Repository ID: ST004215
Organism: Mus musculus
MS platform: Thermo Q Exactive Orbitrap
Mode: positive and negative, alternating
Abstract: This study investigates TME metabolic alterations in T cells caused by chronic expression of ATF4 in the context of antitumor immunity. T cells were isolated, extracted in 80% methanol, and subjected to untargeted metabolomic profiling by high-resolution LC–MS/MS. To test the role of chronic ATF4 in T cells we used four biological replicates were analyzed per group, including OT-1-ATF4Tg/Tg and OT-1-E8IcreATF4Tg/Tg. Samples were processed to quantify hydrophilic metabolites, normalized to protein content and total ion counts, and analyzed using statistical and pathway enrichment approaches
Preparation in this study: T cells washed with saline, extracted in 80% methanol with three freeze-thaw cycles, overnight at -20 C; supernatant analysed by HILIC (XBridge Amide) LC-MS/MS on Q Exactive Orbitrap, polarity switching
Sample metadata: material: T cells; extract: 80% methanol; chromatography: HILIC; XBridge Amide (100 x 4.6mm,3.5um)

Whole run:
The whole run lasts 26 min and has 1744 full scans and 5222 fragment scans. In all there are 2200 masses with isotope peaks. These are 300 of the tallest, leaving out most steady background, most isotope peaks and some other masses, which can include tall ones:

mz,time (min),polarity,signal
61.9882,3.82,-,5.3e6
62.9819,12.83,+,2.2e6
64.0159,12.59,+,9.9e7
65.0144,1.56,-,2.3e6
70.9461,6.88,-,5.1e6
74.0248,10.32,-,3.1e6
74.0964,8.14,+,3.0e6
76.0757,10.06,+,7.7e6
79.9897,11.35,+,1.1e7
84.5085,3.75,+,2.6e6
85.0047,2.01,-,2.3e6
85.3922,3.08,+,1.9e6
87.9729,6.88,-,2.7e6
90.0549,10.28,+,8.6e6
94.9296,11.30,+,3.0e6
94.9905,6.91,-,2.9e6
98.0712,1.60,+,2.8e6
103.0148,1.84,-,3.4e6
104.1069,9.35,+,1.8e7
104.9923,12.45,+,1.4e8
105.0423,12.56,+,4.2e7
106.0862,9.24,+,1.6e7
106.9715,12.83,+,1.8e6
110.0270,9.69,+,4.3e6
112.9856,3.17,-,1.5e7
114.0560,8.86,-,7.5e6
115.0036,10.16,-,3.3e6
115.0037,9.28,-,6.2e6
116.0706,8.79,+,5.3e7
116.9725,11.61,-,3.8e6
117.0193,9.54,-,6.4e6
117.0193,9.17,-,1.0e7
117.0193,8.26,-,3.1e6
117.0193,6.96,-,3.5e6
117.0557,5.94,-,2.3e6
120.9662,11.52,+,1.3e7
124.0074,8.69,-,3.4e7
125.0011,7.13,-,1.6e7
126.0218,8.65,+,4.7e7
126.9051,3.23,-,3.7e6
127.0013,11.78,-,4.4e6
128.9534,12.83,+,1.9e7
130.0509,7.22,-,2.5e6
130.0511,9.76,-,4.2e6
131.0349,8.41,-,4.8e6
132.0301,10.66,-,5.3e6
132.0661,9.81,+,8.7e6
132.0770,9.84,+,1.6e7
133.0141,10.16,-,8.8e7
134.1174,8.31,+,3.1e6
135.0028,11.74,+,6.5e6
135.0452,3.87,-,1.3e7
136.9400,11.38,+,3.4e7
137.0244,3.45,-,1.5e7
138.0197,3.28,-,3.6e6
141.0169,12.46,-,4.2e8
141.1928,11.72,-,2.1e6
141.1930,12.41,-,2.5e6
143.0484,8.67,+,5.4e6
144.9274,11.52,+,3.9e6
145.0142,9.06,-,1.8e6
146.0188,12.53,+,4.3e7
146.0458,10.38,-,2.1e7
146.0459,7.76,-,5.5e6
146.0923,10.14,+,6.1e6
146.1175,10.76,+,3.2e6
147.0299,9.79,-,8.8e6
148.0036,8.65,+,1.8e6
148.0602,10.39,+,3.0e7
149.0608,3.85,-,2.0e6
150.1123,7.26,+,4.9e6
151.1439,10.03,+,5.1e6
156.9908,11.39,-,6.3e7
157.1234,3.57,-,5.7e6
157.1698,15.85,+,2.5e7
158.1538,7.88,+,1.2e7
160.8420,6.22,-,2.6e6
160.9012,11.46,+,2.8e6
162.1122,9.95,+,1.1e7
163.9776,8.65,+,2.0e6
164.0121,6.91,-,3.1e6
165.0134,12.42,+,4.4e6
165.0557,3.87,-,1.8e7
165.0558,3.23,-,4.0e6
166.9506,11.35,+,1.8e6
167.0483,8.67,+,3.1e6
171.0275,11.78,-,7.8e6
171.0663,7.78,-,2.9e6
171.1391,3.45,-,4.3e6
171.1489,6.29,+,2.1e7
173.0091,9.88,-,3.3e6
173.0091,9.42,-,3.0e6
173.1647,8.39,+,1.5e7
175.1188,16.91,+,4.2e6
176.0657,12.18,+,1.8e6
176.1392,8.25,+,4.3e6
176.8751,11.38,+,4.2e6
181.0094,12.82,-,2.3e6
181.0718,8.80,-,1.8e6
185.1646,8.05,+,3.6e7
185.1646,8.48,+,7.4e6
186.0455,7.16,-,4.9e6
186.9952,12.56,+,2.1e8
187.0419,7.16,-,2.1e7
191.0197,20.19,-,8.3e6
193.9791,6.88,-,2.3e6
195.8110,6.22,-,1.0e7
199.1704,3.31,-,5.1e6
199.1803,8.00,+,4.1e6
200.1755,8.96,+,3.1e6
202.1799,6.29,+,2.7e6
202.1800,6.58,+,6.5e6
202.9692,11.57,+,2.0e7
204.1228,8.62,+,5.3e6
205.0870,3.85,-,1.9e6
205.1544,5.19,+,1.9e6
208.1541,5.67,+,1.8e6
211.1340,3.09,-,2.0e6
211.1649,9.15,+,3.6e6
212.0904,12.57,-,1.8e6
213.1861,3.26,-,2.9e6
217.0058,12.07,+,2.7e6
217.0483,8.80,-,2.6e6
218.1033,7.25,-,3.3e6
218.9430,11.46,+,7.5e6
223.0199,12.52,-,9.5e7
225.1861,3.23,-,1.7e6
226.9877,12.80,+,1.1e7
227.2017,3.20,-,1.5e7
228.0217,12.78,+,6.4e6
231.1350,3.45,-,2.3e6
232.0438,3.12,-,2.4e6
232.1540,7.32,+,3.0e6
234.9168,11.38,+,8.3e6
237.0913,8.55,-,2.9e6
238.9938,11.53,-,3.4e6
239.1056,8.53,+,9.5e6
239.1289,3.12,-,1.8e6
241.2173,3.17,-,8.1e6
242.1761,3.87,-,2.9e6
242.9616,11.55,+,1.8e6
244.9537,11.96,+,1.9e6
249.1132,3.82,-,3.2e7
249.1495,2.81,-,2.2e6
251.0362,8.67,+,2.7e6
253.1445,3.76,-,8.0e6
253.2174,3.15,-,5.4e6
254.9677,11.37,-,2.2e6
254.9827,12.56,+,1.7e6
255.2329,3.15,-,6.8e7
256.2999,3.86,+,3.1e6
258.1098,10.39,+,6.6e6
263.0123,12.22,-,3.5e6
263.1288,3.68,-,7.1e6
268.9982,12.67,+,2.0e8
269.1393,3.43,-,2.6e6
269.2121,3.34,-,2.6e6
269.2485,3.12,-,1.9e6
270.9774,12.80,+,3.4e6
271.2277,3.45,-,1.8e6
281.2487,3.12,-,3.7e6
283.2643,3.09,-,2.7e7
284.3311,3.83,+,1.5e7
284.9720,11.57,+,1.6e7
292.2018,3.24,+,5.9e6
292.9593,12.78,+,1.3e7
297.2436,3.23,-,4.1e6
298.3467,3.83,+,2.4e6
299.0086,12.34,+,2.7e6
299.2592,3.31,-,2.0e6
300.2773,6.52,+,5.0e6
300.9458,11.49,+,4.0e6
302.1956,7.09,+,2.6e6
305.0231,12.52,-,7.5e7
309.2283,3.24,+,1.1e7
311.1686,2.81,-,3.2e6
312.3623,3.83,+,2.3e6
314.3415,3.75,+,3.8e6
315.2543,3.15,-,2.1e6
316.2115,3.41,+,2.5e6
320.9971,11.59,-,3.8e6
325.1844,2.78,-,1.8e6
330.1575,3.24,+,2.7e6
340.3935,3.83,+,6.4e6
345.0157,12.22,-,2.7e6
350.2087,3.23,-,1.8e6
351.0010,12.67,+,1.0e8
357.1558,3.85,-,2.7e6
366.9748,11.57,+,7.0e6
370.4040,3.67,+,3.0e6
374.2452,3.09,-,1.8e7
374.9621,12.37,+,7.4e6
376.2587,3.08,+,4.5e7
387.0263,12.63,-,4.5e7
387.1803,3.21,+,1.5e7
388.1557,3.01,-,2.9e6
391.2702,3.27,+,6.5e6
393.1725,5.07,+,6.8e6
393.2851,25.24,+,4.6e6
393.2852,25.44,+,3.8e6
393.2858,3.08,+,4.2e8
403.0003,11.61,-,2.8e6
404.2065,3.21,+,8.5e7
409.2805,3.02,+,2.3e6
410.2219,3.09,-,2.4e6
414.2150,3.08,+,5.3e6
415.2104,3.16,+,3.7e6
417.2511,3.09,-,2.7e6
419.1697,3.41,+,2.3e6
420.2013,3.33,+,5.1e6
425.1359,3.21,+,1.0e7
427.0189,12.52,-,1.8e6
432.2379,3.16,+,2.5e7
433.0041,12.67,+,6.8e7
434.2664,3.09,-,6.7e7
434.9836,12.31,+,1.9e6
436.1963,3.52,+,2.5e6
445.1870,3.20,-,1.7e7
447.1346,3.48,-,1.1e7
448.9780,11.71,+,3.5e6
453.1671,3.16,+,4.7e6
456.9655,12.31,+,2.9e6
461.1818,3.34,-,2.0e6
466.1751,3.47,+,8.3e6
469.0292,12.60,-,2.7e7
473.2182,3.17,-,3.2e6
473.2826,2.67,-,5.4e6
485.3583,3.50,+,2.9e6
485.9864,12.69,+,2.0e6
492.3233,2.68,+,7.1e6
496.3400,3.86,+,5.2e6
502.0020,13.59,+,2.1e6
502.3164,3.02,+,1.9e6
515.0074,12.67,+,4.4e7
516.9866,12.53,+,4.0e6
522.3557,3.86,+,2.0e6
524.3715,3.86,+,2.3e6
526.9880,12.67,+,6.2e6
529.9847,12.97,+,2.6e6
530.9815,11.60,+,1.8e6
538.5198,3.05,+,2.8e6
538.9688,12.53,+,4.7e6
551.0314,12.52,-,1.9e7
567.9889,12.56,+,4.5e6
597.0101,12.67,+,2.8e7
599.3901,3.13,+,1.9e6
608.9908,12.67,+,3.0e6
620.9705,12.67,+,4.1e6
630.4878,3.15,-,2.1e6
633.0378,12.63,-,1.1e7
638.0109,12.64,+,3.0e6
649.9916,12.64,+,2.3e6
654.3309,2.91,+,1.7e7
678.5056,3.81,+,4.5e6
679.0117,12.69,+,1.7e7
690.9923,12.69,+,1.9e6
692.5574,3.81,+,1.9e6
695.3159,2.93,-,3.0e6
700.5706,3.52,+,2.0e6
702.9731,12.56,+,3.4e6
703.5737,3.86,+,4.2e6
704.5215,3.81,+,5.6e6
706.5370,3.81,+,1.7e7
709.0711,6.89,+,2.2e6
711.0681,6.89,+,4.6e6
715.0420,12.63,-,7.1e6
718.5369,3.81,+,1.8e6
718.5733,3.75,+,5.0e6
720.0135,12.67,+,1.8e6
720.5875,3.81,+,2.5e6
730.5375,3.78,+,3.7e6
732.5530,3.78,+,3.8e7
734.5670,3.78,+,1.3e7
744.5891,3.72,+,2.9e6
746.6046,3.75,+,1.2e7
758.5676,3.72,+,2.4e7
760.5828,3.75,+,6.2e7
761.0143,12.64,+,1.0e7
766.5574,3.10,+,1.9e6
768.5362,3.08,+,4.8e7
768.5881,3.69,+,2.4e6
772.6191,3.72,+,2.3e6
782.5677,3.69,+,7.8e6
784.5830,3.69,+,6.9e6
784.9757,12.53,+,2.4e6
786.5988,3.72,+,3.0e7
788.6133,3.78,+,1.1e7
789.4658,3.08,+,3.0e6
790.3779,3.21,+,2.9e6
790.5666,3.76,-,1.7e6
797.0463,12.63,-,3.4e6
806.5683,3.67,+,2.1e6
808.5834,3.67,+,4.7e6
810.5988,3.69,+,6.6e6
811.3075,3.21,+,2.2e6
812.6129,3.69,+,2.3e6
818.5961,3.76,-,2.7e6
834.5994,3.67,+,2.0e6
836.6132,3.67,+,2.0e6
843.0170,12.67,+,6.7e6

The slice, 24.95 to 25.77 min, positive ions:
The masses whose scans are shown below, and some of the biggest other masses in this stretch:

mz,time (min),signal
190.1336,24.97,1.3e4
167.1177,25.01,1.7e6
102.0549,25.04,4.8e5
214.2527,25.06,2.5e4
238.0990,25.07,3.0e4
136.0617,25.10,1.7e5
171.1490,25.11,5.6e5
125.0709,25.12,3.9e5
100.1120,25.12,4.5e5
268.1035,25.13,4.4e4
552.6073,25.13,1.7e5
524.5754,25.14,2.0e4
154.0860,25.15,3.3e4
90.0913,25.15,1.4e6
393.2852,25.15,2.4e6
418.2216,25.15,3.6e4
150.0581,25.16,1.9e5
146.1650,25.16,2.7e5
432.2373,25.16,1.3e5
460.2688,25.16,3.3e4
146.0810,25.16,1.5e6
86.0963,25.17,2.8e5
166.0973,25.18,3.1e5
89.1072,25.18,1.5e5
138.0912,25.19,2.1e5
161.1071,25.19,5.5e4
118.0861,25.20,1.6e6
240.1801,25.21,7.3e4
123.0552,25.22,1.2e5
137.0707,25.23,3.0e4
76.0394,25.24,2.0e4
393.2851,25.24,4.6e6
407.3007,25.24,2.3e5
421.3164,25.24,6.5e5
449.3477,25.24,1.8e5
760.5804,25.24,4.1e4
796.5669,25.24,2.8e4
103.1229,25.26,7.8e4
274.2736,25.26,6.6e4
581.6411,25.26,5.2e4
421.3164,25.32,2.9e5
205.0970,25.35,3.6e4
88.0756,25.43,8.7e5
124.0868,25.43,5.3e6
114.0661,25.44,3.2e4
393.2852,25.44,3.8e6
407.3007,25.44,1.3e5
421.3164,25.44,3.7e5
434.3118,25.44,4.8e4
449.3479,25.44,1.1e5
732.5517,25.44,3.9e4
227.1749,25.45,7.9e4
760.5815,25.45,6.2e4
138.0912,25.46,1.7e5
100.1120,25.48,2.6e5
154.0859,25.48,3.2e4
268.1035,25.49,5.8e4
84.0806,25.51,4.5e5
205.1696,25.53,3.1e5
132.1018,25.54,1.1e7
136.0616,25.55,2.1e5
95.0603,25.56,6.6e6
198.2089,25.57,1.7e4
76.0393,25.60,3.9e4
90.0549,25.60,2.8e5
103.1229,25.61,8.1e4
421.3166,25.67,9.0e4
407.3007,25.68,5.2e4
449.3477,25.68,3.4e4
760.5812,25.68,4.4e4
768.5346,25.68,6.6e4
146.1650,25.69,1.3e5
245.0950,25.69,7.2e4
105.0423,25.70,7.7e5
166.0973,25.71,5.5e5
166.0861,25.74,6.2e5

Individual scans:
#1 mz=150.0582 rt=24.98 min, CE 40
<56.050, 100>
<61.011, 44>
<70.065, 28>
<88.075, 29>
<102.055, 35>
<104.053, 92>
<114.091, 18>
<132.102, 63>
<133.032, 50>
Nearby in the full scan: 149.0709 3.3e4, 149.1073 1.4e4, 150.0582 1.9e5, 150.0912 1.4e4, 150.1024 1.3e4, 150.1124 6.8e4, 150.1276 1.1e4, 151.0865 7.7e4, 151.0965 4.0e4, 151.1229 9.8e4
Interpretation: [M+H]+ of C5H11NO2S, probably Methionine, CSCCC(N)C(=O)O.
Peak formulas, by exact mass:
m/z 133.032 C5H9O2S+ loss of NH3
m/z 104.053 C4H10NS+ loss of CH2O2
m/z 102.055 C4H8NO2+ loss of CH4S
m/z 88.075 C4H10NO+ loss of CH2OS
m/z 70.065 C4H8N+ loss of CH4O2S
m/z 61.011 C2H5S+ loss of C3H7NO2
m/z 56.050 C3H6N+ loss of C2H6O2S
Structure candidates for C5H11NO2S [M+H]+, most likely first:
Methionine, CSCCC(N)C(=O)O, p=82%
something else, p=18%

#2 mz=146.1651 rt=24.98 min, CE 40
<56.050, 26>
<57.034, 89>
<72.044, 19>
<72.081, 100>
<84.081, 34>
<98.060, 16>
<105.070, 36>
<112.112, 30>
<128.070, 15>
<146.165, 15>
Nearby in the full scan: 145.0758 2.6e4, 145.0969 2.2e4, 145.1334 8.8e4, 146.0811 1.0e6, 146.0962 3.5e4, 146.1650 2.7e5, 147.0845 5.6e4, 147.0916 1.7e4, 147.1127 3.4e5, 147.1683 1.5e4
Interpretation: Likely spermidine, NCCCCNCCCN or a close isomer (C7H19N3, [M+H]+). The spectrum may be mixed.

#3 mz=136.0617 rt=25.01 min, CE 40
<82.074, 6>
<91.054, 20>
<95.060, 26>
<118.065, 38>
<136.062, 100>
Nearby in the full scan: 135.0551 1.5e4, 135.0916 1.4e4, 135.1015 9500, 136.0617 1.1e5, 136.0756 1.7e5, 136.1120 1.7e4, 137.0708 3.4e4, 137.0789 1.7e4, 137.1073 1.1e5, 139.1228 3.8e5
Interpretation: Tentative composition C5H6N5+. The spectrum may be mixed.

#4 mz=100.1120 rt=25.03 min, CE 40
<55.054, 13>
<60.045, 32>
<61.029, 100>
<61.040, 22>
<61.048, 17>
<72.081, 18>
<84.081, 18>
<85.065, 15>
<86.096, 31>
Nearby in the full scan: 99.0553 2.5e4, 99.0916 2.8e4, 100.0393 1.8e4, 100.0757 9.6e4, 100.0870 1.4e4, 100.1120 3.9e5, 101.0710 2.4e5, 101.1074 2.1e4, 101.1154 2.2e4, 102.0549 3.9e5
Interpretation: Tentative composition C6H14N+. Some main peaks are unassigned, so the spectrum may be mixed.

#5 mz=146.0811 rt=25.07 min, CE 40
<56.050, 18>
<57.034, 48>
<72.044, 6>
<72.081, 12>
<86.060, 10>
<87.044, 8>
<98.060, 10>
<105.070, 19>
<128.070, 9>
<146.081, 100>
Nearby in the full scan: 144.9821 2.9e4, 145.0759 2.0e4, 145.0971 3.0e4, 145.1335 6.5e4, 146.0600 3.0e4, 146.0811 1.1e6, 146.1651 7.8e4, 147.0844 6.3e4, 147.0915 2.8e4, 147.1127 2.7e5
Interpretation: Likely formula C6H11NO3 ([M+H]+, ion C6H12NO3+).
Peak formulas, by exact mass:
m/z 146.081 precursor
m/z 128.070 C6H10NO2+ loss of H2O
m/z 98.060 C5H8NO+ loss of CH4O2
m/z 87.044 C4H7O2+ loss of C2H5NO
m/z 86.060 C4H8NO+ loss of C2H4O2
m/z 72.081 C4H10N+ loss of C2H2O3
m/z 72.044 C3H6NO+ loss of C3H6O2
m/z 57.034 C3H5O+ loss of C3H7NO2
m/z 56.050 C3H6N+ loss of C3H6O3

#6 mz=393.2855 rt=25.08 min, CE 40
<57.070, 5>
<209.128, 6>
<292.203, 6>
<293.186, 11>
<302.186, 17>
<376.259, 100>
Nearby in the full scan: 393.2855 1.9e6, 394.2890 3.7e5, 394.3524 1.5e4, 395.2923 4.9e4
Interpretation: [M+NH4]+ of C21H33N3O3; best candidate, uncertain: CC(C)(C)C(=O)Nc1cc(NC(=O)C(C)(C)C)cc(NC(=O)C(C)(C)C)c1. Class: Benzene and substituted derivatives.
Peak formulas, by exact mass:
m/z 376.259 C21H34N3O3+ loss of NH3
m/z 293.186 C16H25N2O3+
m/z 292.203 C16H26N3O2+
m/z 209.128 C11H17N2O2+
m/z 57.070 C4H9+
Structure candidates for C21H33N3O3 [M+NH4]+, most likely first:
CC(C)(C)C(=O)Nc1cc(NC(=O)C(C)(C)C)cc(NC(=O)C(C)(C)C)c1, p=65%
N-[3,5-bis(2-methylbutanoylamino)phenyl]-2-methylbutanamide, CCC(C)C(=O)Nc1cc(NC(=O)C(C)CC)cc(NC(=O)C(C)CC)c1, p=5%
something else, p=30%

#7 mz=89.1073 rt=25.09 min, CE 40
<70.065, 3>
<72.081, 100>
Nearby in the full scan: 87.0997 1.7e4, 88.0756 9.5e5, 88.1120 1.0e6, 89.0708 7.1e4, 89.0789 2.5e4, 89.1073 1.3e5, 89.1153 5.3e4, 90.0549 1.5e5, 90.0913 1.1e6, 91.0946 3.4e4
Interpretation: Likely formula C4H12N2 ([M+H]+, ion C4H13N2+). Class: Organonitrogen compounds. The spectrum may be mixed.
Peak formulas, by exact mass:
m/z 72.081 C4H10N+ loss of NH3
Structure candidates for C4H12N2 [M+H]+, most likely first:
Putrescine, NCCCCN, p=18%
1,1-Dimethylethylenediamine, CN(C)CCN, p=9%
something else, p=73%

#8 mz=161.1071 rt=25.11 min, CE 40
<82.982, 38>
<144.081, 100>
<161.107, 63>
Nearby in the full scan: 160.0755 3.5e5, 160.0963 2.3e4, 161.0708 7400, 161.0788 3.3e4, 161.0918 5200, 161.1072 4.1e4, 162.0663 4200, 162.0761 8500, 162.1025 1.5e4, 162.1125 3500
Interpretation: Likely formula C10H12N2 ([M+H]+, ion C10H13N2+). Class: Indoles and derivatives. A better scan would help confirm this. The spectrum may be mixed.
Peak formulas, by exact mass:
m/z 161.107 precursor
m/z 144.081 C10H10N+ loss of NH3
Structure candidates for C10H12N2 [M+H]+, most likely first:
Tryptamine, NCCc1c[nH]c2ccccc12, p=27%
Anatabine, C1=CCC(c2cccnc2)NC1, p=4%
something else, p=69%

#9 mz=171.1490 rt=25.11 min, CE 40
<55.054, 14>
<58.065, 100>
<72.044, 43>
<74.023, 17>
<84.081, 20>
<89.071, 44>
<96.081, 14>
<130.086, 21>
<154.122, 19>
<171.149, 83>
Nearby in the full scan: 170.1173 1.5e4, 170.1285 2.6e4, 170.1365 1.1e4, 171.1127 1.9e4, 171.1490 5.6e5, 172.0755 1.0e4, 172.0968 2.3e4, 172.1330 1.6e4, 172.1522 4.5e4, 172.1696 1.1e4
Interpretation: Likely formula C9H18N2O ([M+H]+, ion C9H19N2O+).
Peak formulas, by exact mass:
m/z 171.149 precursor
m/z 154.122 C9H16NO+ loss of NH3
m/z 96.081 C6H10N+ loss of C3H9NO
m/z 89.071 C3H9N2O+ loss of C6H10
m/z 84.081 C5H10N+ loss of C4H9NO
m/z 72.044 C3H6NO+ loss of C6H13N
m/z 58.065 C3H8N+
m/z 55.054 C4H7+
Structure candidates for C9H18N2O [M+H]+, most likely first:
CC1(C)CC(=NO)CC(C)(C)N1, p=10%
something else, p=90%

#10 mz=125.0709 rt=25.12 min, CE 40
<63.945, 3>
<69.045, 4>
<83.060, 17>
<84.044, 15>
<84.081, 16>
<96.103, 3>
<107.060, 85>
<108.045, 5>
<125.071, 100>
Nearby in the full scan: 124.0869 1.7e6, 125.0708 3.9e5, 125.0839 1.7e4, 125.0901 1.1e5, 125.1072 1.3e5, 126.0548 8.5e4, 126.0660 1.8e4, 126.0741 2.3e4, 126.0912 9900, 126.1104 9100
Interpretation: Likely formula C6H8N2O ([M+H]+, ion C6H9N2O+).
Peak formulas, by exact mass:
m/z 125.071 precursor
m/z 108.045 C6H6NO+ loss of NH3
m/z 107.060 C6H7N2+ loss of H2O
m/z 84.044 C4H6NO+ loss of C2H3N
m/z 83.060 C4H7N2+ loss of C2H2O
m/z 69.045 C3H5N2+ loss of C3H4O

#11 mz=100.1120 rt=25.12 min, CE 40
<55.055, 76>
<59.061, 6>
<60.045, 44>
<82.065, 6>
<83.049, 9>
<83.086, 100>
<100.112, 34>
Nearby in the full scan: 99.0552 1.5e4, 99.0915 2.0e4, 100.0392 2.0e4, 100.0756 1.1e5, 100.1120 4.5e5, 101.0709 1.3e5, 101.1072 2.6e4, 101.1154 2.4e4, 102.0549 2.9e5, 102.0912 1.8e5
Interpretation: Ion formula C6H14N+; adduct and structure open. Class: Organonitrogen compounds.
Peak formulas, by exact mass:
m/z 100.112 precursor
m/z 83.086 C6H11+ loss of NH3
m/z 55.055 C4H7+ loss of C2H7N

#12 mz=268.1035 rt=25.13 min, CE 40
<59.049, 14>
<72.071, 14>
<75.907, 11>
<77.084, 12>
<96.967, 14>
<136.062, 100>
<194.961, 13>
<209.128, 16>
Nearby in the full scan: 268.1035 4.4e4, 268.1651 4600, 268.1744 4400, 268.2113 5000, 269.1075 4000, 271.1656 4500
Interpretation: Tentative composition C10H14N5O4+.
Peak formulas, by exact mass:
m/z 136.062 C5H6N5+
m/z 59.049 C3H7O+
Structure candidates for C10H13N5O4 [M+H]+, most likely first:
2-(hydroxymethyl)-5-(2-imino-1H-purin-9-yl)oxolane-3,4-diol, N=c1nc2c(c[nH]1)ncn2C1OC(CO)C(O)C1O, p=14%
something else, p=86%

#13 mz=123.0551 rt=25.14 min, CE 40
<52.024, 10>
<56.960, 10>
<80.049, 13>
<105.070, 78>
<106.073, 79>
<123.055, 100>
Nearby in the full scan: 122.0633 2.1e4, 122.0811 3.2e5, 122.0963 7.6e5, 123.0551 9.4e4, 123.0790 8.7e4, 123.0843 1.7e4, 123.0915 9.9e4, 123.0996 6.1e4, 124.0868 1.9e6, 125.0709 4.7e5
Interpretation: Tentative composition C6H7N2O+. The spectrum may be mixed.

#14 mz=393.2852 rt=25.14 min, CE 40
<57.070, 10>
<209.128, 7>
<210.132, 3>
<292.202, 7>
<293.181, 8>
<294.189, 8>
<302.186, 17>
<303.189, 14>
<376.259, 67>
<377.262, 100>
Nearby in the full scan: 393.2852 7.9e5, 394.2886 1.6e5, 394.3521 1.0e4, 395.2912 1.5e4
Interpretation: Tentative composition C21H37N4O3+. Some main peaks are unassigned, so the spectrum may be mixed.

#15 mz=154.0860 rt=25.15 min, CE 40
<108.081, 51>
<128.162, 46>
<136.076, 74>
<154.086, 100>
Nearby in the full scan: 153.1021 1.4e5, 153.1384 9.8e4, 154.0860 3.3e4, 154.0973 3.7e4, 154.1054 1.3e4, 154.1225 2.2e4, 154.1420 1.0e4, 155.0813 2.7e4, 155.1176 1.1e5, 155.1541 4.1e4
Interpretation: Likely formula C8H11NO2 ([M+H]+, ion C8H12NO2+). The spectrum may be mixed.
Peak formulas, by exact mass:
m/z 154.086 precursor
m/z 136.076 C8H10NO+ loss of H2O
m/z 108.081 C7H10N+ loss of CH2O2
Structure candidates for C8H11NO2 [M+H]+, most likely first:
4-Deoxypyridoxine, Cc1ncc(CO)c(C)c1O, p=41%
something else, p=59%

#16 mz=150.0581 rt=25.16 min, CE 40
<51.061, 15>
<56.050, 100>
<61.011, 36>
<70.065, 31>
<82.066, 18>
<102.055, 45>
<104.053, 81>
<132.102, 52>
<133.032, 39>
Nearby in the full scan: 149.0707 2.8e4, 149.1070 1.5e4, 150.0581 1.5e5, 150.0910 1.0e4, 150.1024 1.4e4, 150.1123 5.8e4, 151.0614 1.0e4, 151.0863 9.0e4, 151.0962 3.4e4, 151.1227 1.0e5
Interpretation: [M+H]+ of C5H11NO2S, probably Methionine, CSCCC(N)C(=O)O. Class: Carboxylic acids and derivatives.
Peak formulas, by exact mass:
m/z 133.032 C5H9O2S+ loss of NH3
m/z 104.053 C4H10NS+ loss of CH2O2
m/z 102.055 C4H8NO2+ loss of CH4S
m/z 70.065 C4H8N+ loss of CH4O2S
m/z 61.011 C2H5S+ loss of C3H7NO2
m/z 56.050 C3H6N+ loss of C2H6O2S
Structure candidates for C5H11NO2S [M+H]+, most likely first:
Methionine, CSCCC(N)C(=O)O, p=88%
something else, p=12%

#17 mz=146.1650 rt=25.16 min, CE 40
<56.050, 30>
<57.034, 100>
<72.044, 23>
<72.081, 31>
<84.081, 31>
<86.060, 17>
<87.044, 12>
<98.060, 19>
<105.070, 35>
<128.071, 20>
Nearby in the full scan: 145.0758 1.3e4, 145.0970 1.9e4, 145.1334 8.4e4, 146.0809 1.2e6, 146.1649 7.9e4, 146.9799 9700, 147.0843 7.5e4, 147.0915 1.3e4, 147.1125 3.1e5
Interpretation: Ion formula C7H20N3+; adduct and structure open. The spectrum may be mixed.

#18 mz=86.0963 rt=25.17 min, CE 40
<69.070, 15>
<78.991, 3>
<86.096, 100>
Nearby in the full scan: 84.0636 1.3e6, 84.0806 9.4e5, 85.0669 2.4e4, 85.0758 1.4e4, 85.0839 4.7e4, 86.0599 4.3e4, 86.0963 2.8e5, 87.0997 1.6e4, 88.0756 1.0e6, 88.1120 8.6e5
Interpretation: Ion formula C5H12N+; adduct and structure open. A better scan would help confirm this.
Peak formulas, by exact mass:
m/z 86.096 precursor
m/z 69.070 C5H9+ loss of NH3

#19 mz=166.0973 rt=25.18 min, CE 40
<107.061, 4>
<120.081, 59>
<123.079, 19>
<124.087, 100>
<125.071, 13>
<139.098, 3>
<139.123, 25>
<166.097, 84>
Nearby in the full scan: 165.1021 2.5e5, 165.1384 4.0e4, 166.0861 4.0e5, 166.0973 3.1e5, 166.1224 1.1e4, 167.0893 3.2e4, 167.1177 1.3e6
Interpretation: Likely formula C8H11N3O ([M+H]+, ion C8H12N3O+). The spectrum may be mixed.
Peak formulas, by exact mass:
m/z 166.097 precursor
m/z 125.071 C6H9N2O+ loss of C2H3N
m/z 124.087 C6H10N3+ loss of C2H2O
m/z 123.079 C6H9N3+•
m/z 107.061 C6H7N2+ loss of C2H5NO

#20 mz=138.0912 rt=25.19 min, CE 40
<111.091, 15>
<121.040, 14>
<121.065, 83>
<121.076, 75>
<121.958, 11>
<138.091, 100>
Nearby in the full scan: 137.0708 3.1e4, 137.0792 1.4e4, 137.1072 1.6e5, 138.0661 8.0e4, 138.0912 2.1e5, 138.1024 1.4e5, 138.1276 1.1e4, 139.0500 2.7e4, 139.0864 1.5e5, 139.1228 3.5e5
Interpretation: Ion formula C8H12NO+; adduct and structure open. The spectrum may be mixed.

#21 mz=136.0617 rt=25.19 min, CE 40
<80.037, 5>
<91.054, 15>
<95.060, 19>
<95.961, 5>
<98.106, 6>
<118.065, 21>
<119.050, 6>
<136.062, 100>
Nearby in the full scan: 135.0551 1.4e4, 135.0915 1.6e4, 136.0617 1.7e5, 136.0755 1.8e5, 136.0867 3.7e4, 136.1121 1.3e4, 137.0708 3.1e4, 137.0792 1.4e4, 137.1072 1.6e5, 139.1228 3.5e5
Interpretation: Tentative composition C5H6N5+. A better scan would help confirm this. The spectrum may be mixed.

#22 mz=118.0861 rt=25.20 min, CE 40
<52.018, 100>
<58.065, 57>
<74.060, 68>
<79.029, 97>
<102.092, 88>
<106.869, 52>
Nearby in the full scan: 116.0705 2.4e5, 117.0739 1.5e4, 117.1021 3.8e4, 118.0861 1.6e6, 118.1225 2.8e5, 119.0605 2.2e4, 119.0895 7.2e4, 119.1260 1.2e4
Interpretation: Ion formula C5H12NO2+; adduct and structure open.

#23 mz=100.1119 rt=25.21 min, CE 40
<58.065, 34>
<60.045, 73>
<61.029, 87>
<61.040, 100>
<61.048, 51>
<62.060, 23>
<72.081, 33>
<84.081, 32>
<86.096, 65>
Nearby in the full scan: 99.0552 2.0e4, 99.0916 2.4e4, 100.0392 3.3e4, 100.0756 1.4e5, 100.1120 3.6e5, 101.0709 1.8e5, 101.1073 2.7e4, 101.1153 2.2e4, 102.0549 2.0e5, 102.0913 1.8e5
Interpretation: Tentative composition C6H14N+. Some main peaks are unassigned, so the spectrum may be mixed.

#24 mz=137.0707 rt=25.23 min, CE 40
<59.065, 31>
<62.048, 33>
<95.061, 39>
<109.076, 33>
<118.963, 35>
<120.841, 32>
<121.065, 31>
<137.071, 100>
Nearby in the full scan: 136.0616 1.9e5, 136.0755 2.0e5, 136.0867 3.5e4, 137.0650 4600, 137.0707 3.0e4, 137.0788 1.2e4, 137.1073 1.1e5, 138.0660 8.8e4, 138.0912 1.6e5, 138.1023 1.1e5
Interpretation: Ion formula C7H9N2O+; adduct and structure open. The spectrum may be mixed.

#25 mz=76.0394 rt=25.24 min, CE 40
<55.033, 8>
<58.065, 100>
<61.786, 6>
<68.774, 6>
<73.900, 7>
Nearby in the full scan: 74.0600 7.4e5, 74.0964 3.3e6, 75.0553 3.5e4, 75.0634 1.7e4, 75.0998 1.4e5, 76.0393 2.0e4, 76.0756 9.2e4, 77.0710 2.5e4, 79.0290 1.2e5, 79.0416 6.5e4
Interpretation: Tentative composition C2H6NO2+. Some main peaks are unassigned, so the spectrum may be mixed. The spectrum may be mixed.

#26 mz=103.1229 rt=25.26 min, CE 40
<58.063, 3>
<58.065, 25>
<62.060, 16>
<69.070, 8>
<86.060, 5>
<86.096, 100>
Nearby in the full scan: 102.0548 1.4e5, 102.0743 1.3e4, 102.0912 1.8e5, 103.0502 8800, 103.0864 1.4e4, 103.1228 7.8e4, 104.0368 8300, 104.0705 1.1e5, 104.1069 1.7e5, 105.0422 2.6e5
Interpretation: [M+H]+ of C5H14N2, probably Cadaverine, NCCCCCN. Class: Organonitrogen compounds.
Peak formulas, by exact mass:
m/z 86.096 C5H12N+ loss of NH3
m/z 58.065 C3H8N+ loss of C2H7N
Structure candidates for C5H14N2 [M+H]+, most likely first:
Cadaverine, NCCCCCN, p=72%
something else, p=28%

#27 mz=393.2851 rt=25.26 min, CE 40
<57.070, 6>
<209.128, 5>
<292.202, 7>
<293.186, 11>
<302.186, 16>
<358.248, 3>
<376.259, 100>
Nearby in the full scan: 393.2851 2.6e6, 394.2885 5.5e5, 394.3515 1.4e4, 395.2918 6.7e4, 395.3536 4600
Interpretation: [M+NH4]+ of C21H33N3O3; best candidate, uncertain: CC(C)(C)C(=O)Nc1cc(NC(=O)C(C)(C)C)cc(NC(=O)C(C)(C)C)c1. Class: Benzene and substituted derivatives.
Peak formulas, by exact mass:
m/z 376.259 C21H34N3O3+ loss of NH3
m/z 293.186 C16H25N2O3+
m/z 292.202 C16H26N3O2+
m/z 209.128 C11H17N2O2+
m/z 57.070 C4H9+
Structure candidates for C21H33N3O3 [M+NH4]+, most likely first:
CC(C)(C)C(=O)Nc1cc(NC(=O)C(C)(C)C)cc(NC(=O)C(C)(C)C)c1, p=65%
N-[3,5-bis(2-methylbutanoylamino)phenyl]-2-methylbutanamide, CCC(C)C(=O)Nc1cc(NC(=O)C(C)CC)cc(NC(=O)C(C)CC)c1, p=5%
something else, p=30%

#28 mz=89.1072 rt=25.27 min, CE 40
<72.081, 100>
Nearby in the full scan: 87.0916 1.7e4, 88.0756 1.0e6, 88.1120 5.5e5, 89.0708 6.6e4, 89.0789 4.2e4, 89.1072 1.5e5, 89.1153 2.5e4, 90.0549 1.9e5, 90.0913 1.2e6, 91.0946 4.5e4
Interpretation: Likely formula C4H12N2 ([M+H]+, ion C4H13N2+). Class: Organonitrogen compounds.
Peak formulas, by exact mass:
m/z 72.081 C4H10N+ loss of NH3
Structure candidates for C4H12N2 [M+H]+, most likely first:
Putrescine, NCCCCN, p=36%
1,1-Dimethylethylenediamine, CN(C)CCN, p=5%
N-Ethylethylenediamine, CCNCCN, p=3%
something else, p=56%

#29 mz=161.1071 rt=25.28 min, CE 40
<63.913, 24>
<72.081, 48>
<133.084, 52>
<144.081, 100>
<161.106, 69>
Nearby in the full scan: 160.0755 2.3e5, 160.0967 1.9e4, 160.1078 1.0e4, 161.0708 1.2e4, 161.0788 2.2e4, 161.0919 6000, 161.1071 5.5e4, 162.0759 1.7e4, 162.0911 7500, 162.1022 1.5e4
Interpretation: Likely formula C10H12N2 ([M+H]+, ion C10H13N2+).
Peak formulas, by exact mass:
m/z 161.106 precursor
m/z 144.081 C10H10N+ loss of NH3
m/z 72.081 C4H10N+ loss of C6H3N
Structure candidates for C10H12N2 [M+H]+, most likely first:
Anatabine, C1=CCC(c2cccnc2)NC1, p=30%
Tryptamine, NCCc1c[nH]c2ccccc12, p=6%
(2-methyl-3H-indol-5-yl)methanamine, CC1=Nc2ccc(CN)cc2C1, p=5%
something else, p=59%

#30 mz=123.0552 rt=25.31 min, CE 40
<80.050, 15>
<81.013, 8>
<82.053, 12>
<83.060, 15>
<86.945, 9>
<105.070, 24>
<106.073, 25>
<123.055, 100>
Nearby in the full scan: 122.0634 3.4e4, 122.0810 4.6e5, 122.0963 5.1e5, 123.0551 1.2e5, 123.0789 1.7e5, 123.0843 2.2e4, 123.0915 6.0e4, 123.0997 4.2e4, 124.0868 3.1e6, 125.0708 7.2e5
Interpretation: Ion formula C6H7N2O+; adduct and structure open. The spectrum may be mixed.

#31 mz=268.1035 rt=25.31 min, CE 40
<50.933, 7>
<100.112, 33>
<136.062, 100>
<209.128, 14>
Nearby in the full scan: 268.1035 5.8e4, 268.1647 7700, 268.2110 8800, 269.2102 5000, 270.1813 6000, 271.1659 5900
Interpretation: Likely formula C10H13N5O4 ([M+H]+, ion C10H14N5O4+).
Peak formulas, by exact mass:
m/z 136.062 C5H6N5+
Structure candidates for C10H13N5O4 [M+H]+, most likely first:
Adenosine, Nc1ncnc2c1ncn2C1OC(CO)C(O)C1O, p=30%
2-(hydroxymethyl)-5-(2-imino-1H-purin-9-yl)oxolane-3,4-diol, N=c1nc2c(c[nH]1)ncn2C1OC(CO)C(O)C1O, p=5%
something else, p=65%

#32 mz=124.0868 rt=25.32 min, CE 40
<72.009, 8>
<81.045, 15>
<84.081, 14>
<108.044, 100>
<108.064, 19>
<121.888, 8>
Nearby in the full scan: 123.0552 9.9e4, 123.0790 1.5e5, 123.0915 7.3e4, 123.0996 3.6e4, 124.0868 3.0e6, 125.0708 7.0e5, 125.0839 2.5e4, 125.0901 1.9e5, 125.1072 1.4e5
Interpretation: Tentative composition C6H10N3+. Some main peaks are unassigned, so the spectrum may be mixed.

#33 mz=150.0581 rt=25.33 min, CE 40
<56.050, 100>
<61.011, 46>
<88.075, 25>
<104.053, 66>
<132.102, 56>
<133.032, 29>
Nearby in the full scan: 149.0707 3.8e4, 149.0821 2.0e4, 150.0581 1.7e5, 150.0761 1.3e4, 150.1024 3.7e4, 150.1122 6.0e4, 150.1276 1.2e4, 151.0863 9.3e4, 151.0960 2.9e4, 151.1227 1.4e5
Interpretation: [M+H]+ of C5H11NO2S; best candidate, uncertain: Methionine, CSCCC(N)C(=O)O. Class: Carboxylic acids and derivatives.
Peak formulas, by exact mass:
m/z 133.032 C5H9O2S+ loss of NH3
m/z 104.053 C4H10NS+ loss of CH2O2
m/z 88.075 C4H10NO+ loss of CH2OS
m/z 61.011 C2H5S+ loss of C3H7NO2
m/z 56.050 C3H6N+ loss of C2H6O2S
Structure candidates for C5H11NO2S [M+H]+, most likely first:
Methionine, CSCCC(N)C(=O)O, p=53%
something else, p=47%

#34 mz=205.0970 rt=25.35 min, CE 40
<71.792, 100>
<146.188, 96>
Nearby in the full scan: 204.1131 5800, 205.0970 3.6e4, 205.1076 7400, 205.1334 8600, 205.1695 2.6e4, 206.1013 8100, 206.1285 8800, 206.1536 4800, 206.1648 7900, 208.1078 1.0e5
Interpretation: Tentative composition C11H13N2O2+. A better scan would help confirm this. The spectrum may be mixed.

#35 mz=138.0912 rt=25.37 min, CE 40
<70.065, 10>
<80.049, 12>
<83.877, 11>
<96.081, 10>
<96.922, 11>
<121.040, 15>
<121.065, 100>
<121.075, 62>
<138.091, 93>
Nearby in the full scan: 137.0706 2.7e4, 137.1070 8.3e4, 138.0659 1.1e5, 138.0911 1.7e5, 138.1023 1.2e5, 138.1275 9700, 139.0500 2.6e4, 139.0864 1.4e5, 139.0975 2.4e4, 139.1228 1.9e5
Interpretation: [M+H]+ of C8H11NO; best candidate, uncertain: Tyramine, NCCc1ccc(O)cc1. The spectrum may be mixed.
Peak formulas, by exact mass:
m/z 138.091 precursor
m/z 121.065 C8H9O+ loss of NH3
m/z 96.081 C6H10N+ loss of C2H2O
m/z 80.049 C5H6N+ loss of C3H6O
m/z 70.065 C4H8N+ loss of C4H4O
Structure candidates for C8H11NO [M+H]+, most likely first:
Tyramine, NCCc1ccc(O)cc1, p=58%
m-Tyramine, NCCc1cccc(O)c1, p=4%
something else, p=38%

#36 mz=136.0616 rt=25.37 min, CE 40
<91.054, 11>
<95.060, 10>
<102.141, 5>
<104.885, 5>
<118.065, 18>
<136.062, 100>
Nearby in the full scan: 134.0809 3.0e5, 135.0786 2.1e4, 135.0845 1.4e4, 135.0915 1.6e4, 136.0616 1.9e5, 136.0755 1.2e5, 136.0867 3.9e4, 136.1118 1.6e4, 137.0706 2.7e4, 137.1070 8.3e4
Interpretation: Tentative composition C5H6N5+.

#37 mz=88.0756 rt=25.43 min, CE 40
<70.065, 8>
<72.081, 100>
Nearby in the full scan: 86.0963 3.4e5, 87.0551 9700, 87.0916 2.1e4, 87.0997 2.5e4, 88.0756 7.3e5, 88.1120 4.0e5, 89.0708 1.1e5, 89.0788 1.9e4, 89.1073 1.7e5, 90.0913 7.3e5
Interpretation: Ion formula C4H10NO+; adduct and structure open.

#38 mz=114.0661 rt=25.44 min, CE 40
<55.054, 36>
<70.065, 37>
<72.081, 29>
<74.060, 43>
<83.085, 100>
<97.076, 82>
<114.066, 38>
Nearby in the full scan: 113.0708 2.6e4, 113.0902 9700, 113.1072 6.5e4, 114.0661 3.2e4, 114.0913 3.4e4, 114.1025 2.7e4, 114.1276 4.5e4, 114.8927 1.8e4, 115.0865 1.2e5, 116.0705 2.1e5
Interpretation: Likely formula C4H7N3O ([M+H]+, ion C4H8N3O+). The spectrum may be mixed.

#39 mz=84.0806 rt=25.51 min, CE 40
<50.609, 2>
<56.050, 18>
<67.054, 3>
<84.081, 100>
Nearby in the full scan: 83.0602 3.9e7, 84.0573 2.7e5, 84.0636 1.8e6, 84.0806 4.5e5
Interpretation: Ion formula C5H10N+; adduct and structure open. May be an in-source fragment. The spectrum may be mixed.
Peak formulas, by exact mass:
m/z 84.081 precursor
m/z 67.054 C5H7+ loss of NH3
m/z 56.050 C3H6N+ loss of C2H4

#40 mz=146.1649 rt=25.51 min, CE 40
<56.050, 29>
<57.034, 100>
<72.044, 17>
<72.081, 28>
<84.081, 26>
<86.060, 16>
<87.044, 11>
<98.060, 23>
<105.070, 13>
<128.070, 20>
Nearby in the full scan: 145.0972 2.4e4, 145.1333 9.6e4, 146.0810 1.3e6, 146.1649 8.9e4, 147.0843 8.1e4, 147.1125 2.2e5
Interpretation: Ion formula C7H20N3+; adduct and structure open. The spectrum may be mixed.

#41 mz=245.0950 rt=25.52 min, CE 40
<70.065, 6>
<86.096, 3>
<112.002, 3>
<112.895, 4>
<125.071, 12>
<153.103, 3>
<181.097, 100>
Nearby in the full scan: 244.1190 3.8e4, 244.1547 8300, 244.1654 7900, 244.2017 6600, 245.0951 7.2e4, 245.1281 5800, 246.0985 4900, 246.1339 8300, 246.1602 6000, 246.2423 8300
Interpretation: Tentatively Cyclo(L-Pro-OMet), C[S+]([O-])CCC1NC(=O)C2CCCN2C1=O or a related isomer (C10H16N2O3S, [M+H]+). Class: Carboxylic acids and derivatives.
Peak formulas, by exact mass:
m/z 181.097 C9H13N2O2+ loss of CH4OS
m/z 125.071 C6H9N2O+
m/z 70.065 C4H8N+

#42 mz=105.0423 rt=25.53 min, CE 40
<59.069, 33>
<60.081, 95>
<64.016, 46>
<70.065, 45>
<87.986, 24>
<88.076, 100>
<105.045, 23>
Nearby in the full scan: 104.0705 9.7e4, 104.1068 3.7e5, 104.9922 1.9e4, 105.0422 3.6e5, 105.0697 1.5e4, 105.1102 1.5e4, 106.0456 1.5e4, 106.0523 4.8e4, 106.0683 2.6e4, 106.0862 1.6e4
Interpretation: Ion formula C4H6N2Na+; adduct and structure open. This ion alone may not settle the call.

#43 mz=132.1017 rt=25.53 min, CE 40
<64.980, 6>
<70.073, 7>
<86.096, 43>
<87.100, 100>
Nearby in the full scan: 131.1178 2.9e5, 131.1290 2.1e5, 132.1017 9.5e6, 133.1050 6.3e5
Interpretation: Ion formula C6H14NO2+; adduct and structure open. Some main peaks are unassigned, so the spectrum may be mixed.

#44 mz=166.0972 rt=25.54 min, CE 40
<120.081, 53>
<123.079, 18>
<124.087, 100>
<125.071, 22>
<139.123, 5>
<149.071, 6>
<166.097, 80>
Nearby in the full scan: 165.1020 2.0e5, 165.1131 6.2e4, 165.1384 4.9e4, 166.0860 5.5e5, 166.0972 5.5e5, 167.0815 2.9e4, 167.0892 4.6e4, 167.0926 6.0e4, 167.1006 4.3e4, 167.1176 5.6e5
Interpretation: Likely formula C8H11N3O ([M+H]+, ion C8H12N3O+). The spectrum may be mixed.
Peak formulas, by exact mass:
m/z 166.097 precursor
m/z 149.071 C8H9N2O+ loss of NH3
m/z 125.071 C6H9N2O+ loss of C2H3N
m/z 124.087 C6H10N3+ loss of C2H2O
m/z 123.079 C6H9N3+•

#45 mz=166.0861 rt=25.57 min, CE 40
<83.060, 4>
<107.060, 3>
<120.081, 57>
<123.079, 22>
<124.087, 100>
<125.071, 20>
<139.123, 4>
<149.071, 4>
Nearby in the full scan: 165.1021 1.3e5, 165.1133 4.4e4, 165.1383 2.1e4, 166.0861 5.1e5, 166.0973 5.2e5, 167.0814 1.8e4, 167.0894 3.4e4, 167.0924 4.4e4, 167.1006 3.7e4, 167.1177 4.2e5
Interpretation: [M+H]+ of C9H11NO2, probably Phenylalanine, NC(Cc1ccccc1)C(=O)O. The spectrum may be mixed.

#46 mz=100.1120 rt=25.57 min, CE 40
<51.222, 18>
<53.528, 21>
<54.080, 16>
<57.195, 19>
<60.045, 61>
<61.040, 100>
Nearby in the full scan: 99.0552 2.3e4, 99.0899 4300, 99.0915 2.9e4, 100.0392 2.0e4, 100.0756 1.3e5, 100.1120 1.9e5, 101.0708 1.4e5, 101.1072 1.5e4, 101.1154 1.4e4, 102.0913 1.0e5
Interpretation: Tentative composition C6H14N+. Some main peaks are unassigned, so the spectrum may be mixed.

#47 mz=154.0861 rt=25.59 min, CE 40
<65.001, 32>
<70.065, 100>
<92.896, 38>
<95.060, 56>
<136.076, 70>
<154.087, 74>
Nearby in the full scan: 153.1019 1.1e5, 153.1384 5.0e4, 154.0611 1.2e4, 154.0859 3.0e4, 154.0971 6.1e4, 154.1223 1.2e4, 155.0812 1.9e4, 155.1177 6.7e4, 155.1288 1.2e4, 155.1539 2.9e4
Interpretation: Likely formula C8H11NO2 ([M+H]+, ion C8H12NO2+). The spectrum may be mixed.
Peak formulas, by exact mass:
m/z 154.087 precursor
m/z 136.076 C8H10NO+ loss of H2O
m/z 70.065 C4H8N+ loss of C4H4O2
Structure candidates for C8H11NO2 [M+H]+, most likely first:
4-Deoxypyridoxine, Cc1ncc(CO)c(C)c1O, p=34%
CC(=O)C1CC=CCNC1=O (in silico), p=3%
something else, p=63%

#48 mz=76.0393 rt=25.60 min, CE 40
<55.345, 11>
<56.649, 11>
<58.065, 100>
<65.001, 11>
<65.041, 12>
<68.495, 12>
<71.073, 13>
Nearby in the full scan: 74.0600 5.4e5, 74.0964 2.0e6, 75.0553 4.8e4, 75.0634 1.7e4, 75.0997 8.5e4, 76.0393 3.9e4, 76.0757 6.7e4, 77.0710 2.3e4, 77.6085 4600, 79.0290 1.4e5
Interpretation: Ion formula C2H6NO2+; adduct and structure open. Some main peaks are unassigned, so the spectrum may be mixed. The spectrum may be mixed.

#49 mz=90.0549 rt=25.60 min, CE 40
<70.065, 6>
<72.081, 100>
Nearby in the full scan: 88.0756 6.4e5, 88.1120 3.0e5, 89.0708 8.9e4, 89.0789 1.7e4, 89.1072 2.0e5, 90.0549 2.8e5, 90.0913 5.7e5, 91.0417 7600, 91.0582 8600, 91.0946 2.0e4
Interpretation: Ion formula C3H8NO2+; adduct and structure open. Some main peaks are unassigned, so the spectrum may be mixed. The spectrum may be mixed.

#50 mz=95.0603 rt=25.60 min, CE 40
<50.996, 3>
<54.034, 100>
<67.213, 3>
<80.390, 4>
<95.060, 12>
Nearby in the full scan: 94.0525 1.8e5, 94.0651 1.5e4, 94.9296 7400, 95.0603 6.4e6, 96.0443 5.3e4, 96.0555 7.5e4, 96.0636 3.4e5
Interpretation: Ion formula C5H7N2+; adduct and structure open. A better scan would help confirm this.
Peak formulas, by exact mass:
m/z 95.060 precursor
m/z 54.034 C3H4N+ loss of C2H3N

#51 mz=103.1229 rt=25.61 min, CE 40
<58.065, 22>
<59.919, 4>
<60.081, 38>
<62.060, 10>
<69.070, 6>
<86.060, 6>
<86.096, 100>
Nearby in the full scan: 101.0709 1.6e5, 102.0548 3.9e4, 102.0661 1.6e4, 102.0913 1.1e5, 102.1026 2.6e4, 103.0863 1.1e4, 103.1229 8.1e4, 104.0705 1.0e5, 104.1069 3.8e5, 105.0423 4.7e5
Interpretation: [M+H]+ of C5H14N2, probably Cadaverine, NCCCCCN. Class: Organonitrogen compounds.
Peak formulas, by exact mass:
m/z 86.096 C5H12N+ loss of NH3
m/z 60.081 C3H10N+ loss of C2H5N
m/z 58.065 C3H8N+ loss of C2H7N
Structure candidates for C5H14N2 [M+H]+, most likely first:
Cadaverine, NCCCCCN, p=72%
something else, p=28%

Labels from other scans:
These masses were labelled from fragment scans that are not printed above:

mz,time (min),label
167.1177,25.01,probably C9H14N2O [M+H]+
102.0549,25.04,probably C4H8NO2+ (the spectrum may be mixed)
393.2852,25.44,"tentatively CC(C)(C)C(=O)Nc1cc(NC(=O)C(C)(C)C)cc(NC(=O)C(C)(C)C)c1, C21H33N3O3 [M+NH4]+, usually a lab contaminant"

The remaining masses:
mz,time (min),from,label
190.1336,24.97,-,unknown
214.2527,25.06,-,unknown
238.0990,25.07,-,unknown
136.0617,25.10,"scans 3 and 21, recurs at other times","tentatively C5H6N5+ (the spectrum may be mixed) (perhaps background, or a peak's tail)"
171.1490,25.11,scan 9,probably C9H18N2O [M+H]+
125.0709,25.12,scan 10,probably C6H8N2O [M+H]+
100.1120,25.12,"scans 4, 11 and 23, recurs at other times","tentatively C6H14N+ (the spectrum may be mixed) (perhaps background, or a peak's tail)"
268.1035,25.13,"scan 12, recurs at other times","tentatively C10H14N5O4+ (perhaps background, or a peak's tail)"
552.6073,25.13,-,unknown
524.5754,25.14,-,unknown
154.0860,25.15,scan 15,probably C8H11NO2 [M+H]+ (the spectrum may be mixed)
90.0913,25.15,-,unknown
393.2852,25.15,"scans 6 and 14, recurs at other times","tentatively CC(C)(C)C(=O)Nc1cc(NC(=O)C(C)(C)C)cc(NC(=O)C(C)(C)C)c1, C21H33N3O3 [M+NH4]+, usually a lab contaminant (perhaps background, or a peak's tail)"
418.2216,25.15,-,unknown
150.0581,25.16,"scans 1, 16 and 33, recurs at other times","likely Methionine, C5H11NO2S [M+H]+ (perhaps background, or a peak's tail)"
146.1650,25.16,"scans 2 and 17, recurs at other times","likely spermidine or an isomer, C7H19N3 [M+H]+ (the spectrum may be mixed) (perhaps background, or a peak's tail)"
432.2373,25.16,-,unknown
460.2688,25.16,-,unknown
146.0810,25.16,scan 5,probably C6H11NO3 [M+H]+
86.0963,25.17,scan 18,probably C5H12N+
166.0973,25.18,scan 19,probably C8H11N3O [M+H]+ (the spectrum may be mixed)
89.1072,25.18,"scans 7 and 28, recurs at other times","probably C4H12N2 [M+H]+ (the spectrum may be mixed) (perhaps background, or a peak's tail)"
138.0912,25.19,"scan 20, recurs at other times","probably C8H12NO+ (the spectrum may be mixed) (perhaps background, or a peak's tail)"
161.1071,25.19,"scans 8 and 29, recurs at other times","probably C10H12N2 [M+H]+ (the spectrum may be mixed) (perhaps background, or a peak's tail)"
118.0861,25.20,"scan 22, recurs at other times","probably C5H12NO2+ (perhaps background, or a peak's tail)"
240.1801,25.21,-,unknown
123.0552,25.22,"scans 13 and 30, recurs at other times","tentatively C6H7N2O+ (the spectrum may be mixed) (perhaps background, or a peak's tail)"
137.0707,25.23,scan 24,probably C7H9N2O+ (the spectrum may be mixed)
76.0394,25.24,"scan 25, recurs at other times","tentatively C2H6NO2+ (the spectrum may be mixed) (perhaps background, or a peak's tail)"
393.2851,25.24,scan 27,"tentatively CC(C)(C)C(=O)Nc1cc(NC(=O)C(C)(C)C)cc(NC(=O)C(C)(C)C)c1, C21H33N3O3 [M+NH4]+, usually a lab contaminant"
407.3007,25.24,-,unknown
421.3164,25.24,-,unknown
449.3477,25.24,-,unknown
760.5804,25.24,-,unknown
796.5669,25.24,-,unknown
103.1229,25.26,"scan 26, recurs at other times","likely Cadaverine, C5H14N2 [M+H]+ (perhaps background, or a peak's tail)"
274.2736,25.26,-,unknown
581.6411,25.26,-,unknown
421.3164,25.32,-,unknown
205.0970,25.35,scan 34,tentatively C11H13N2O2+ (the spectrum may be mixed)
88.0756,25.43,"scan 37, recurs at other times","probably C4H10NO+ (perhaps background, or a peak's tail)"
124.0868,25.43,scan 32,tentatively C6H10N3+ (the spectrum may be mixed)
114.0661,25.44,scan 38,probably C4H7N3O [M+H]+ (the spectrum may be mixed)
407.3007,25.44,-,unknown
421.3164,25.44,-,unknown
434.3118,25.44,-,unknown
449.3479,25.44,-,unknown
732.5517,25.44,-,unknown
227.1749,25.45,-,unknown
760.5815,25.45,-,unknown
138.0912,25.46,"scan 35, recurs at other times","tentatively Tyramine, C8H11NO [M+H]+ (the spectrum may be mixed) (perhaps background, or a peak's tail)"
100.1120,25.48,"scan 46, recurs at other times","tentatively C6H14N+ (the spectrum may be mixed) (perhaps background, or a peak's tail)"
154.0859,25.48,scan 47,probably C8H11NO2 [M+H]+ (the spectrum may be mixed)
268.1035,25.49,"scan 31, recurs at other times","probably C10H13N5O4 [M+H]+ (perhaps background, or a peak's tail)"
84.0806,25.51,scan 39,C5H10N+ (the spectrum may be mixed)
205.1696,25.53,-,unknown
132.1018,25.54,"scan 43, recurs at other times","probably C6H14NO2+ (the spectrum may be mixed) (perhaps background, or a peak's tail)"
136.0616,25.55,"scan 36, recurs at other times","tentatively C5H6N5+ (perhaps background, or a peak's tail)"
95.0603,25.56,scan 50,probably C5H7N2+
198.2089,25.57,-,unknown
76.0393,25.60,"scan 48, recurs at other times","probably C2H6NO2+ (the spectrum may be mixed) (perhaps background, or a peak's tail)"
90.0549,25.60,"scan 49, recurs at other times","probably C3H8NO2+ (the spectrum may be mixed) (perhaps background, or a peak's tail)"
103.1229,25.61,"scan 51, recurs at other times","likely Cadaverine, C5H14N2 [M+H]+ (perhaps background, or a peak's tail)"
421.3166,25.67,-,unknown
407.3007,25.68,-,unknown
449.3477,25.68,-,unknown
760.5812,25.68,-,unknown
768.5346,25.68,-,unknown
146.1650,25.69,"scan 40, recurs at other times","probably C7H20N3+ (the spectrum may be mixed) (perhaps background, or a peak's tail)"
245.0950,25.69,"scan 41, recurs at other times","tentatively Cyclo(L-Pro-OMet) or an isomer, C10H16N2O3S [M+H]+ (perhaps background, or a peak's tail)"
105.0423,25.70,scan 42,probably C4H6N2Na+
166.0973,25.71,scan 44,probably C8H11N3O [M+H]+ (the spectrum may be mixed)
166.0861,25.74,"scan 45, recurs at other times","likely Phenylalanine, C9H11NO2 [M+H]+ (the spectrum may be mixed) (perhaps background, or a peak's tail)"